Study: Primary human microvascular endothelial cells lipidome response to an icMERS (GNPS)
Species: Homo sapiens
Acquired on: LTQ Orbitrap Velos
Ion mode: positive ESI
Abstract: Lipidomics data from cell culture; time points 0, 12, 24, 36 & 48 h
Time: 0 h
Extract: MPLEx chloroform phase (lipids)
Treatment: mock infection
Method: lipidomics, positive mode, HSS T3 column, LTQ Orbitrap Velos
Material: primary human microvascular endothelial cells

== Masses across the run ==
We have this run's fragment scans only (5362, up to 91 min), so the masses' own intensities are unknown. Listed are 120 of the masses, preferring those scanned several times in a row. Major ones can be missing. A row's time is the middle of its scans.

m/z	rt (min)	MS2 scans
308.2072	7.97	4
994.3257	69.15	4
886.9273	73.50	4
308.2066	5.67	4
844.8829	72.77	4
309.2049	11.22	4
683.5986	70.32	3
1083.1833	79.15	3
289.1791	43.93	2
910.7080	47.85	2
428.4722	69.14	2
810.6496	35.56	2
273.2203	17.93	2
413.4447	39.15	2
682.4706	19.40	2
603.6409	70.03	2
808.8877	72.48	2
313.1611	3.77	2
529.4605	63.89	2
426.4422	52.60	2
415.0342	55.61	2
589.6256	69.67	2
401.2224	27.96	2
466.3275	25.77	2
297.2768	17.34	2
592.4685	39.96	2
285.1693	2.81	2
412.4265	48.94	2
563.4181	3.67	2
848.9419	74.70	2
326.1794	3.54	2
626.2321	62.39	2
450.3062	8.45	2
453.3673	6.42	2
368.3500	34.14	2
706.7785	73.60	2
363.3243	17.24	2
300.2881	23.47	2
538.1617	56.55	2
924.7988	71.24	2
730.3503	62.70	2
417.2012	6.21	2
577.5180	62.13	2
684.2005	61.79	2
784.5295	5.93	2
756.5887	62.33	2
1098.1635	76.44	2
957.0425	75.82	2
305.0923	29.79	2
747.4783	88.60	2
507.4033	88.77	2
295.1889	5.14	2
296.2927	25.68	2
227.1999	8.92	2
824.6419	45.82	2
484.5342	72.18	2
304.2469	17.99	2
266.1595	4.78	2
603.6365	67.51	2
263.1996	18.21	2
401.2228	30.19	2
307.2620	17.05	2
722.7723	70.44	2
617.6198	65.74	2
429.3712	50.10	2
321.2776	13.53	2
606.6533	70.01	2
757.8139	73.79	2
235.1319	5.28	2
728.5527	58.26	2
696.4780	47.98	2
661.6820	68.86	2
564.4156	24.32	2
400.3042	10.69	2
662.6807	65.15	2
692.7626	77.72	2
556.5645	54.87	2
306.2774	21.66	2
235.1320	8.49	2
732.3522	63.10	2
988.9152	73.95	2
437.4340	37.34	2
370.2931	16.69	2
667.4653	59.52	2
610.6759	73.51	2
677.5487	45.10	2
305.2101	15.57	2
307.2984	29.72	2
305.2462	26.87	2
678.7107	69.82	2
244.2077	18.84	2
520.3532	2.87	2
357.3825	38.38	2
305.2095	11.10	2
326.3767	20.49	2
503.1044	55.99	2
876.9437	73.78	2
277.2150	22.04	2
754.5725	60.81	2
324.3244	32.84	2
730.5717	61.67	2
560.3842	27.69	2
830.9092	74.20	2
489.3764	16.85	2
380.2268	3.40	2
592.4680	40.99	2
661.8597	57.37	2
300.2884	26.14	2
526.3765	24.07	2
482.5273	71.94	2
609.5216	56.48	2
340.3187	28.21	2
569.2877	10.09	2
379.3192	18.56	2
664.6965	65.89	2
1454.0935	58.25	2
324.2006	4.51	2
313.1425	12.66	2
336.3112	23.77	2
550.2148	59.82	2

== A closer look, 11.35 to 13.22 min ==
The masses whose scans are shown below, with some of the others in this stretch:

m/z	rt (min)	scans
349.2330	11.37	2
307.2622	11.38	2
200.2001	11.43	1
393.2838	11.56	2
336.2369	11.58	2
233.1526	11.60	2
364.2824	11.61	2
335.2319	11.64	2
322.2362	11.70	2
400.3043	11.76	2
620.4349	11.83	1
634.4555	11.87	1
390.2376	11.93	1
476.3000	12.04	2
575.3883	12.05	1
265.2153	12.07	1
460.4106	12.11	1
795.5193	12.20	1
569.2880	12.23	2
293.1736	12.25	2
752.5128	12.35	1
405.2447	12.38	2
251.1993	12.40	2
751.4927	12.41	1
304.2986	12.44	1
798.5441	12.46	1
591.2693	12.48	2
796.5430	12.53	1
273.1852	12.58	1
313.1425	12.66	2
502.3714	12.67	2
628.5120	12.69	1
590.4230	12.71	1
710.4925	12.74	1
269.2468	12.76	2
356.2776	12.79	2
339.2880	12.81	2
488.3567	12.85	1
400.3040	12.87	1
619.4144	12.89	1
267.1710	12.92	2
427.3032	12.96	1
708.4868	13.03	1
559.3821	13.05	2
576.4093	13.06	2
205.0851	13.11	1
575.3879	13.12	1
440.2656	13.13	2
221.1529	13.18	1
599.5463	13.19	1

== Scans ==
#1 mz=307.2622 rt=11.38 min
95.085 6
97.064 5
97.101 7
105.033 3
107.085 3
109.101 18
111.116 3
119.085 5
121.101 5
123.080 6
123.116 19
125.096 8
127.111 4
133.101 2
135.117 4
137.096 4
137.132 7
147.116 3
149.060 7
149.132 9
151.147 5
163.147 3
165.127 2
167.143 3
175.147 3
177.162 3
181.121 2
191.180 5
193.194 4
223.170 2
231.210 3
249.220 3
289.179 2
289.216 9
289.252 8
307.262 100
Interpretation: Likely formula C20H34O2 ([M+H]+, ion C20H35O2+). Estimated probability 0.85.
Peaks:
  95.085 = C7H11+
  97.064 = C6H9O+
  97.101 = C7H13+
  105.033 = C7H5O+
  107.085 = C8H11+
  109.101 = C8H13+
  111.116 = C8H15+
  119.085 = C9H11+
  121.101 = C9H13+
  123.080 = C8H11O+
  123.116 = C9H15+
  125.096 = C8H13O+
  127.111 = C8H15O+
  133.101 = C10H13+
  135.117 = C10H15+
  137.096 = C9H13O+
  137.132 = C10H17+
  147.116 = C11H15+
  149.132 = C11H17+
  151.147 = C11H19+
  163.147 = C12H19+
  165.127 = C11H17O+
  167.143 = C11H19O+
  175.147 = C13H19+
  191.180 = C14H23+
  193.194 = C14H25+
  223.170 = C14H23O2+ (loss of C6H12)
  231.210 = C17H27+ (loss of C3H8O2)
  249.220 = C17H29O+ (loss of C3H6O)
  289.252 = C20H33O+ (loss of H2O)
  307.262 = precursor

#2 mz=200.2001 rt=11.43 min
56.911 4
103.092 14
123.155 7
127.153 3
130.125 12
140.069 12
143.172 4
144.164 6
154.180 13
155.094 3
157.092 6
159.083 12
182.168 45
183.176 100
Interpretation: The ion is C12H26NO+.

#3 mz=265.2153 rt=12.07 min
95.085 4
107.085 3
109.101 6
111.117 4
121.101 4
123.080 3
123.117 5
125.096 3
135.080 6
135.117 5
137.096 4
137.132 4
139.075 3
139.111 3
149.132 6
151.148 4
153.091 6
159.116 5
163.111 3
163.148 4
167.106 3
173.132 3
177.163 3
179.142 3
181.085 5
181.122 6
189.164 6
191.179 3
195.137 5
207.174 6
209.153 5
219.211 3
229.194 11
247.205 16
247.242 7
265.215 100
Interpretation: The ion is C17H29O2+. Estimated probability 0.99.
Peaks:
  95.085 = C7H11+
  107.085 = C8H11+
  109.101 = C8H13+
  111.117 = C8H15+
  121.101 = C9H13+
  123.080 = C8H11O+
  123.117 = C9H15+
  125.096 = C8H13O+
  135.080 = C9H11O+
  135.117 = C10H15+
  137.096 = C9H13O+
  137.132 = C10H17+
  139.075 = C8H11O2+
  139.111 = C9H15O+
  149.132 = C11H17+
  151.148 = C11H19+
  153.091 = C9H13O2+
  163.111 = C11H15O+
  163.148 = C12H19+
  167.106 = C10H15O2+ (loss of C7H14)
  177.163 = C13H21+ (loss of C4H8O2)
  179.142 = C12H19O+ (loss of C5H10O)
  181.122 = C11H17O2+ (loss of C6H12)
  189.164 = C14H21+ (loss of C3H8O2)
  191.179 = C14H23+ (loss of C3H6O2)
  195.137 = C12H19O2+ (loss of C5H10)
  207.174 = C14H23O+ (loss of C3H6O)
  209.153 = C13H21O2+ (loss of C4H8)
  219.211 = C16H27+ (loss of CH2O2)
  229.194 = C17H25+ (loss of 2 H2O)
  247.205 = C17H27O+ (loss of H2O)
  265.215 = precursor

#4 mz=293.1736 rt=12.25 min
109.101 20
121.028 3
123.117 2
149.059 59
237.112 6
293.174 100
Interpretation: The ion is C17H25O4+. Estimated probability 1.00.
Peaks:
  109.101 = C8H13+
  121.028 = C7H5O2+
  149.059 = C9H9O2+
  237.112 = C13H17O4+ (loss of C4H8)
  293.174 = precursor

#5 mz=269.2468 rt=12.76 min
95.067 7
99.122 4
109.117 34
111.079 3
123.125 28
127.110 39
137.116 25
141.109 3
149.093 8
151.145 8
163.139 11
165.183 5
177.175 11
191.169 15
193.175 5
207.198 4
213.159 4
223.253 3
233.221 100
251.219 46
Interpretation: Tentative composition C17H33O2+. A better scan would help confirm this. Some main peaks are unassigned, so the spectrum may be mixed.

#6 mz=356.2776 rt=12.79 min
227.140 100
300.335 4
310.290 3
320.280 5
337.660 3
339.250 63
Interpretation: Tentative composition C20H38NO4+. A better scan would help confirm this. Some main peaks are unassigned, so the spectrum may be mixed.

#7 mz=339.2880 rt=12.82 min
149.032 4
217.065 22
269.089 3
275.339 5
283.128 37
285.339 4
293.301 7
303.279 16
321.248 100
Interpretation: The ion is C21H39O3+. A better scan would help confirm this. Some main peaks are unassigned, so the spectrum may be mixed.

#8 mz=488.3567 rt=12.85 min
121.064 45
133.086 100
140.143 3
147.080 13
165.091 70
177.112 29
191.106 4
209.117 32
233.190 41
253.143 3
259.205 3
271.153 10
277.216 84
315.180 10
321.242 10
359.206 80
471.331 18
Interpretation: Likely CC(C)(C)CC(C)(C)c1ccc(OCCOCCOCCOCCOCCOCCO)cc1 (C26H46O7, [M+NH4]+). Estimated probability 0.73. Class: Benzene and substituted derivatives.
Ranked candidates for C26H46O7 [M+NH4]+:
  CC(C)(C)CC(C)(C)c1ccc(OCCOCCOCCOCCOCCOCCO)cc1: 73%
  something else: 27%
Peaks:
  121.064 = C8H9O+
  147.080 = C10H11O+
  165.091 = C10H13O2+
  209.117 = C12H17O3+
  233.190 = C16H25O+
  271.153 = C14H23O5+
  315.180 = C16H27O6+
  359.206 = C18H31O7+
  471.331 = C26H47O7+ (loss of NH3)

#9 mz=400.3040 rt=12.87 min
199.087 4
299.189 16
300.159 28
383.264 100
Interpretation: Tentative composition C22H42NO5+.

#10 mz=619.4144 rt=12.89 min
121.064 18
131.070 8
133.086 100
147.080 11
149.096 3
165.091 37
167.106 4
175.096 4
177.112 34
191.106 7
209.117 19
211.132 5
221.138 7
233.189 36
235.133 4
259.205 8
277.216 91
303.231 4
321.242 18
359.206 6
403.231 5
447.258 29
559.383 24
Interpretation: Ranked ion formulas (unconfirmed): C31H59N2O10+, score 0.11.

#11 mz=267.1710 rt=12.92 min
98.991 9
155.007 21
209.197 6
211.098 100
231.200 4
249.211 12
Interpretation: The ion is C12H28O4P+. A better scan would help confirm this. Some main peaks are unassigned, so the spectrum may be mixed.

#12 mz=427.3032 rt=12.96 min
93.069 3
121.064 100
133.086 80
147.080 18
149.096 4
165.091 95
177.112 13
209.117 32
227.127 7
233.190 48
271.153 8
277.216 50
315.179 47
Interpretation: [M+H]+ of C24H42O6; best candidate, uncertain: CC(C)(C)CC(C)(C)c1ccc(OCCOCCOCCOCCOCCO)cc1. Estimated probability 0.69. Class: Benzene and substituted derivatives.
Ranked candidates for C24H42O6 [M+H]+:
  CC(C)(C)CC(C)(C)c1ccc(OCCOCCOCCOCCOCCO)cc1: 69%
  CCCCCC(C)(C)c1ccc(OCCOCCOCCOCCOCCO)cc1: 4%
  something else: 27%
Peaks:
  121.064 = C8H9O+
  147.080 = C10H11O+
  165.091 = C10H13O2+
  209.117 = C12H17O3+
  227.127 = C12H19O4+
  233.190 = C16H25O+
  271.153 = C14H23O5+
  277.216 = C18H29O2+
  315.179 = C16H27O6+

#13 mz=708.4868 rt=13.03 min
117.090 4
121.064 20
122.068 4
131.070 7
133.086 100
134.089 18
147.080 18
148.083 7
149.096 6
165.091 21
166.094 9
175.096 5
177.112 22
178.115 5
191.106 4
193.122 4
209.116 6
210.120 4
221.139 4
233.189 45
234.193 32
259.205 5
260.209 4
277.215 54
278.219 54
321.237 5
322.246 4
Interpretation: [M+NH4]+ of C36H66O12; a weak lead is CCCCCCCCc1ccc(OCCOCCOCCOCCOCCOCCOCCOCCOCCOCCOCCO)cc1 or something close to it. Estimated probability 0.51.
Ranked candidates for C36H66O12 [M+NH4]+:
  CCCCCCCCc1ccc(OCCOCCOCCOCCOCCOCCOCCOCCOCCOCCOCCO)cc1: 21%
  Octoxynol-11, CC(C)(C)CC(C)(C)c1ccc(OCCOCCOCCOCCOCCOCCOCCOCCOCCOCCOCCO)cc1: 19%
  something else: 60%
Peaks:
  121.064 = C8H9O+
  131.070 = C6H11O3+
  133.086 = C6H13O3+
  147.080 = C10H11O+
  149.096 = C10H13O+
  165.091 = C10H13O2+
  175.096 = C8H15O4+
  177.112 = C8H17O4+
  191.106 = C12H15O2+
  193.122 = C12H17O2+
  209.116 = C12H17O3+
  233.189 = C16H25O+
  259.205 = C18H27O+
  277.215 = C18H29O2+

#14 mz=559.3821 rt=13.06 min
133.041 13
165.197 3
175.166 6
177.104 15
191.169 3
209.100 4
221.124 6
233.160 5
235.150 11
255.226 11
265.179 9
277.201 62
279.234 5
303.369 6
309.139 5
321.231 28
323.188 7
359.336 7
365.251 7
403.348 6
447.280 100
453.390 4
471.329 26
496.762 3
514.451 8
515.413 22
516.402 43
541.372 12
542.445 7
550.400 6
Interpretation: The ion is C30H55O9+. A better scan would help confirm this. Some main peaks are unassigned, so the spectrum may be mixed.

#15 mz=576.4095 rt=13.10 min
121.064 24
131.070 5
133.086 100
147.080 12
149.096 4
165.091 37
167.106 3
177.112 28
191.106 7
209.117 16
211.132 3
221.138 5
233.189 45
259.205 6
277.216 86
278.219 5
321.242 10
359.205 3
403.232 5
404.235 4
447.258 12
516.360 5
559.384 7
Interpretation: [M+NH4]+ of C30H54O9; best candidate, uncertain: Anapoe-X-114, CC(C)(C)CC(C)(C)c1ccc(OCCOCCOCCOCCOCCOCCOCCOCCO)cc1. Estimated probability 0.61. Class: Benzene and substituted derivatives.
Ranked candidates for C30H54O9 [M+NH4]+:
  Anapoe-X-114, CC(C)(C)CC(C)(C)c1ccc(OCCOCCOCCOCCOCCOCCOCCOCCO)cc1: 61%
  something else: 39%
Peaks:
  121.064 = C8H9O+
  131.070 = C6H11O3+
  133.086 = C6H13O3+
  147.080 = C10H11O+
  149.096 = C10H13O+
  165.091 = C10H13O2+
  177.112 = C8H17O4+
  191.106 = C12H15O2+
  209.117 = C12H17O3+
  221.138 = C10H21O5+
  233.189 = C16H25O+
  259.205 = C18H27O+
  277.216 = C18H29O2+
  403.232 = C20H35O8+
  447.258 = C22H39O9+
  559.384 = C30H55O9+ (loss of NH3)

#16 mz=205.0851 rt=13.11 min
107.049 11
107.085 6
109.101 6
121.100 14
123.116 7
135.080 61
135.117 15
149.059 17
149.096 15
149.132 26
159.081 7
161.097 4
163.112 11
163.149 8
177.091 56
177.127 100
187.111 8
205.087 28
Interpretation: Tentative composition C12H13O3+. Estimated probability 0.71.
Peaks:
  107.049 = C7H7O+ (loss of C5H6O2)
  107.085 = C8H11+ (loss of C4H2O3)
  121.100 = C9H13+ (loss of C3O3)
  135.080 = C9H11O+ (loss of C3H2O2)
  149.059 = C9H9O2+ (loss of C3H4O)
  149.096 = C10H13O+ (loss of C2O2)
  159.081 = C11H11O+ (loss of CH2O2)
  177.091 = C11H13O2+ (loss of CO)
  205.087 = precursor

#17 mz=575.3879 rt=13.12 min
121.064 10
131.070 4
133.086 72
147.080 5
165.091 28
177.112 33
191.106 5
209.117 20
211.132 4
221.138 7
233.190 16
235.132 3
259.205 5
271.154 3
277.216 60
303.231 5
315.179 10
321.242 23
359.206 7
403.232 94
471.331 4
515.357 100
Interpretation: Ranked ion formulas (unconfirmed): C29H55N2O9+, score 0.19.

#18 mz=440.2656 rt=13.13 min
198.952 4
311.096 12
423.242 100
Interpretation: [M+NH4]+ of C20H38O7S; probably Docusate, CCCCC(CC)COC(=O)CC(C(=O)OCC(CC)CCCC)S(=O)(=O)O or a near isomer. Estimated probability 0.78. Class: Fatty Acyls. A better scan would help confirm this.
Ranked candidates for C20H38O7S [M+NH4]+:
  Docusate, CCCCC(CC)COC(=O)CC(C(=O)OCC(CC)CCCC)S(=O)(=O)O: 47%
  1,4-dioctoxy-1,4-dioxobutane-2-sulfonic acid, CCCCCCCCOC(=O)CC(C(=O)OCCCCCCCC)S(=O)(=O)O: 8%
  CCCC(C)C(CC)OC(=O)CC(C(=O)OC(CC)C(C)CCC)S(=O)(=O)O: 5%
  1,4-di(octan-2-yloxy)-1,4-dioxobutane-2-sulfonic acid, CCCCCCC(C)OC(=O)CC(C(=O)OC(C)CCCCCC)S(=O)(=O)O: 4%
  1,4-di(octan-3-yloxy)-1,4-dioxobutane-2-sulfonic acid, CCCCCC(CC)OC(=O)CC(C(=O)OC(CC)CCCCC)S(=O)(=O)O: 4%
  something else: 32%
Peaks:
  423.242 = C20H39O7S+ (loss of NH3)

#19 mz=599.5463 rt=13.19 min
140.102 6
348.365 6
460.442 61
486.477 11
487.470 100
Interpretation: Likely formula C35H66N8 ([M+H]+, ion C35H67N8+). A better scan would help confirm this. Estimated probability 0.82.
Ranked candidates for C35H66N8 [M+H]+:
  CC(C)(C)CC(C)(C)Nc1nc2nc(n1)N(C1CC(C)(C)NC(C)(C)C1)CCCCCCN2C1CC(C)(C)NC(C)(C)C1: 20%
  Cc1nc(NC2CCCCC2)nc(N(CCCCCCN(C)C2CC(C)(C)NC(C)(C)C2)C2CC(C)(C)NC(C)(C)C2)n1: 5%
  something else: 75%
Peaks:
  486.477 = C32H60N3+
  487.470 = C31H59N4+

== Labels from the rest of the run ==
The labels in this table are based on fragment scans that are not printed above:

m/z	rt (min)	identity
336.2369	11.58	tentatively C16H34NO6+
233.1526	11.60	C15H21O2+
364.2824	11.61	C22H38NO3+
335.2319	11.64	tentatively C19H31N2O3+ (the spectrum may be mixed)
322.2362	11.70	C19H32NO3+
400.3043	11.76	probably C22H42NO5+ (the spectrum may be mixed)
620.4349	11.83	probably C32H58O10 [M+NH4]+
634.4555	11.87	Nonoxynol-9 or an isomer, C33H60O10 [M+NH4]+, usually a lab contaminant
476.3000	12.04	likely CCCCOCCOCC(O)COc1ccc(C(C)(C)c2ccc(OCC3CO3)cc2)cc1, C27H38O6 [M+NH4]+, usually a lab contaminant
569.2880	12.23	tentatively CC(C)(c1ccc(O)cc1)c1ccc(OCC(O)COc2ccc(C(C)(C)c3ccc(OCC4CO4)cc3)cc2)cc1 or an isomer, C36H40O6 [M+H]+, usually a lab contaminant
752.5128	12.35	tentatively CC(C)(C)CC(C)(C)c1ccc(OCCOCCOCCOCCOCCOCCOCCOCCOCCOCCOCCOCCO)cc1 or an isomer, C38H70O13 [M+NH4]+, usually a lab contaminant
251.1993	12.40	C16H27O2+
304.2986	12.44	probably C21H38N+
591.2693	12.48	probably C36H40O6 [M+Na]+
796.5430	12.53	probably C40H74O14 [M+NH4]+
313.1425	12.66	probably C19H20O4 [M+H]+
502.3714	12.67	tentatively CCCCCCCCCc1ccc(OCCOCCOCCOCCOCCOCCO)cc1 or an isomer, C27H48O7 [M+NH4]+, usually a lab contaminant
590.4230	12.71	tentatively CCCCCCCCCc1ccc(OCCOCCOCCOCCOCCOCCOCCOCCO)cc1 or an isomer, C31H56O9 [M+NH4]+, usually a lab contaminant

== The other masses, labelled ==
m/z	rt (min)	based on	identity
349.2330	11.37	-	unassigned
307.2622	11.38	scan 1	probably C20H34O2 [M+H]+
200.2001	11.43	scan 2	probably C12H26NO+
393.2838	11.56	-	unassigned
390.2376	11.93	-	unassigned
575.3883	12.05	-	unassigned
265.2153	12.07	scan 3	C17H29O2+
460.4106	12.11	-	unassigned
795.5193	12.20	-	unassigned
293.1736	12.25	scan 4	C17H25O4+
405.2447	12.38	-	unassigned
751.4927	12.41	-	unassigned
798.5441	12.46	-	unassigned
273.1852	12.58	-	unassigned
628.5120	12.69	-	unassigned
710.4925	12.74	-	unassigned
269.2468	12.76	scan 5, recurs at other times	tentatively C17H33O2+ (the spectrum may be mixed) (perhaps background, or a peak's tail)
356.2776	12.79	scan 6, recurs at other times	tentatively C20H38NO4+ (the spectrum may be mixed) (perhaps background, or a peak's tail)
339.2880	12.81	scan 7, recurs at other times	probably C21H39O3+ (the spectrum may be mixed) (perhaps background, or a peak's tail)
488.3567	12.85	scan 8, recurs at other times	likely CC(C)(C)CC(C)(C)c1ccc(OCCOCCOCCOCCOCCOCCO)cc1, C26H46O7 [M+NH4]+, usually a lab contaminant (perhaps background, or a peak's tail)
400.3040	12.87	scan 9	tentatively C22H42NO5+
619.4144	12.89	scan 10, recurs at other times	unassigned (perhaps background, or a peak's tail)
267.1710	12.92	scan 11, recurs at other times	probably C12H28O4P+ (the spectrum may be mixed) (perhaps background, or a peak's tail)
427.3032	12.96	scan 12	tentatively CC(C)(C)CC(C)(C)c1ccc(OCCOCCOCCOCCOCCO)cc1, C24H42O6 [M+H]+, usually a lab contaminant
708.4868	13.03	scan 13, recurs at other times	tentatively CCCCCCCCc1ccc(OCCOCCOCCOCCOCCOCCOCCOCCOCCOCCOCCO)cc1 or an isomer, C36H66O12 [M+NH4]+, usually a lab contaminant (perhaps background, or a peak's tail)
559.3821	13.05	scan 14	probably C30H55O9+ (the spectrum may be mixed)
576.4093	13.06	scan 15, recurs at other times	tentatively Anapoe-X-114, C30H54O9 [M+NH4]+, usually a lab contaminant (perhaps background, or a peak's tail)
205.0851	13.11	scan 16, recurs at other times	tentatively C12H13O3+ (perhaps background, or a peak's tail)
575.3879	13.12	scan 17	unassigned
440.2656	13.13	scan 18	likely Docusate or an isomer, C20H38O7S [M+NH4]+, usually a lab contaminant
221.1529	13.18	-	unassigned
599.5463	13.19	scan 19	probably C35H66N8 [M+H]+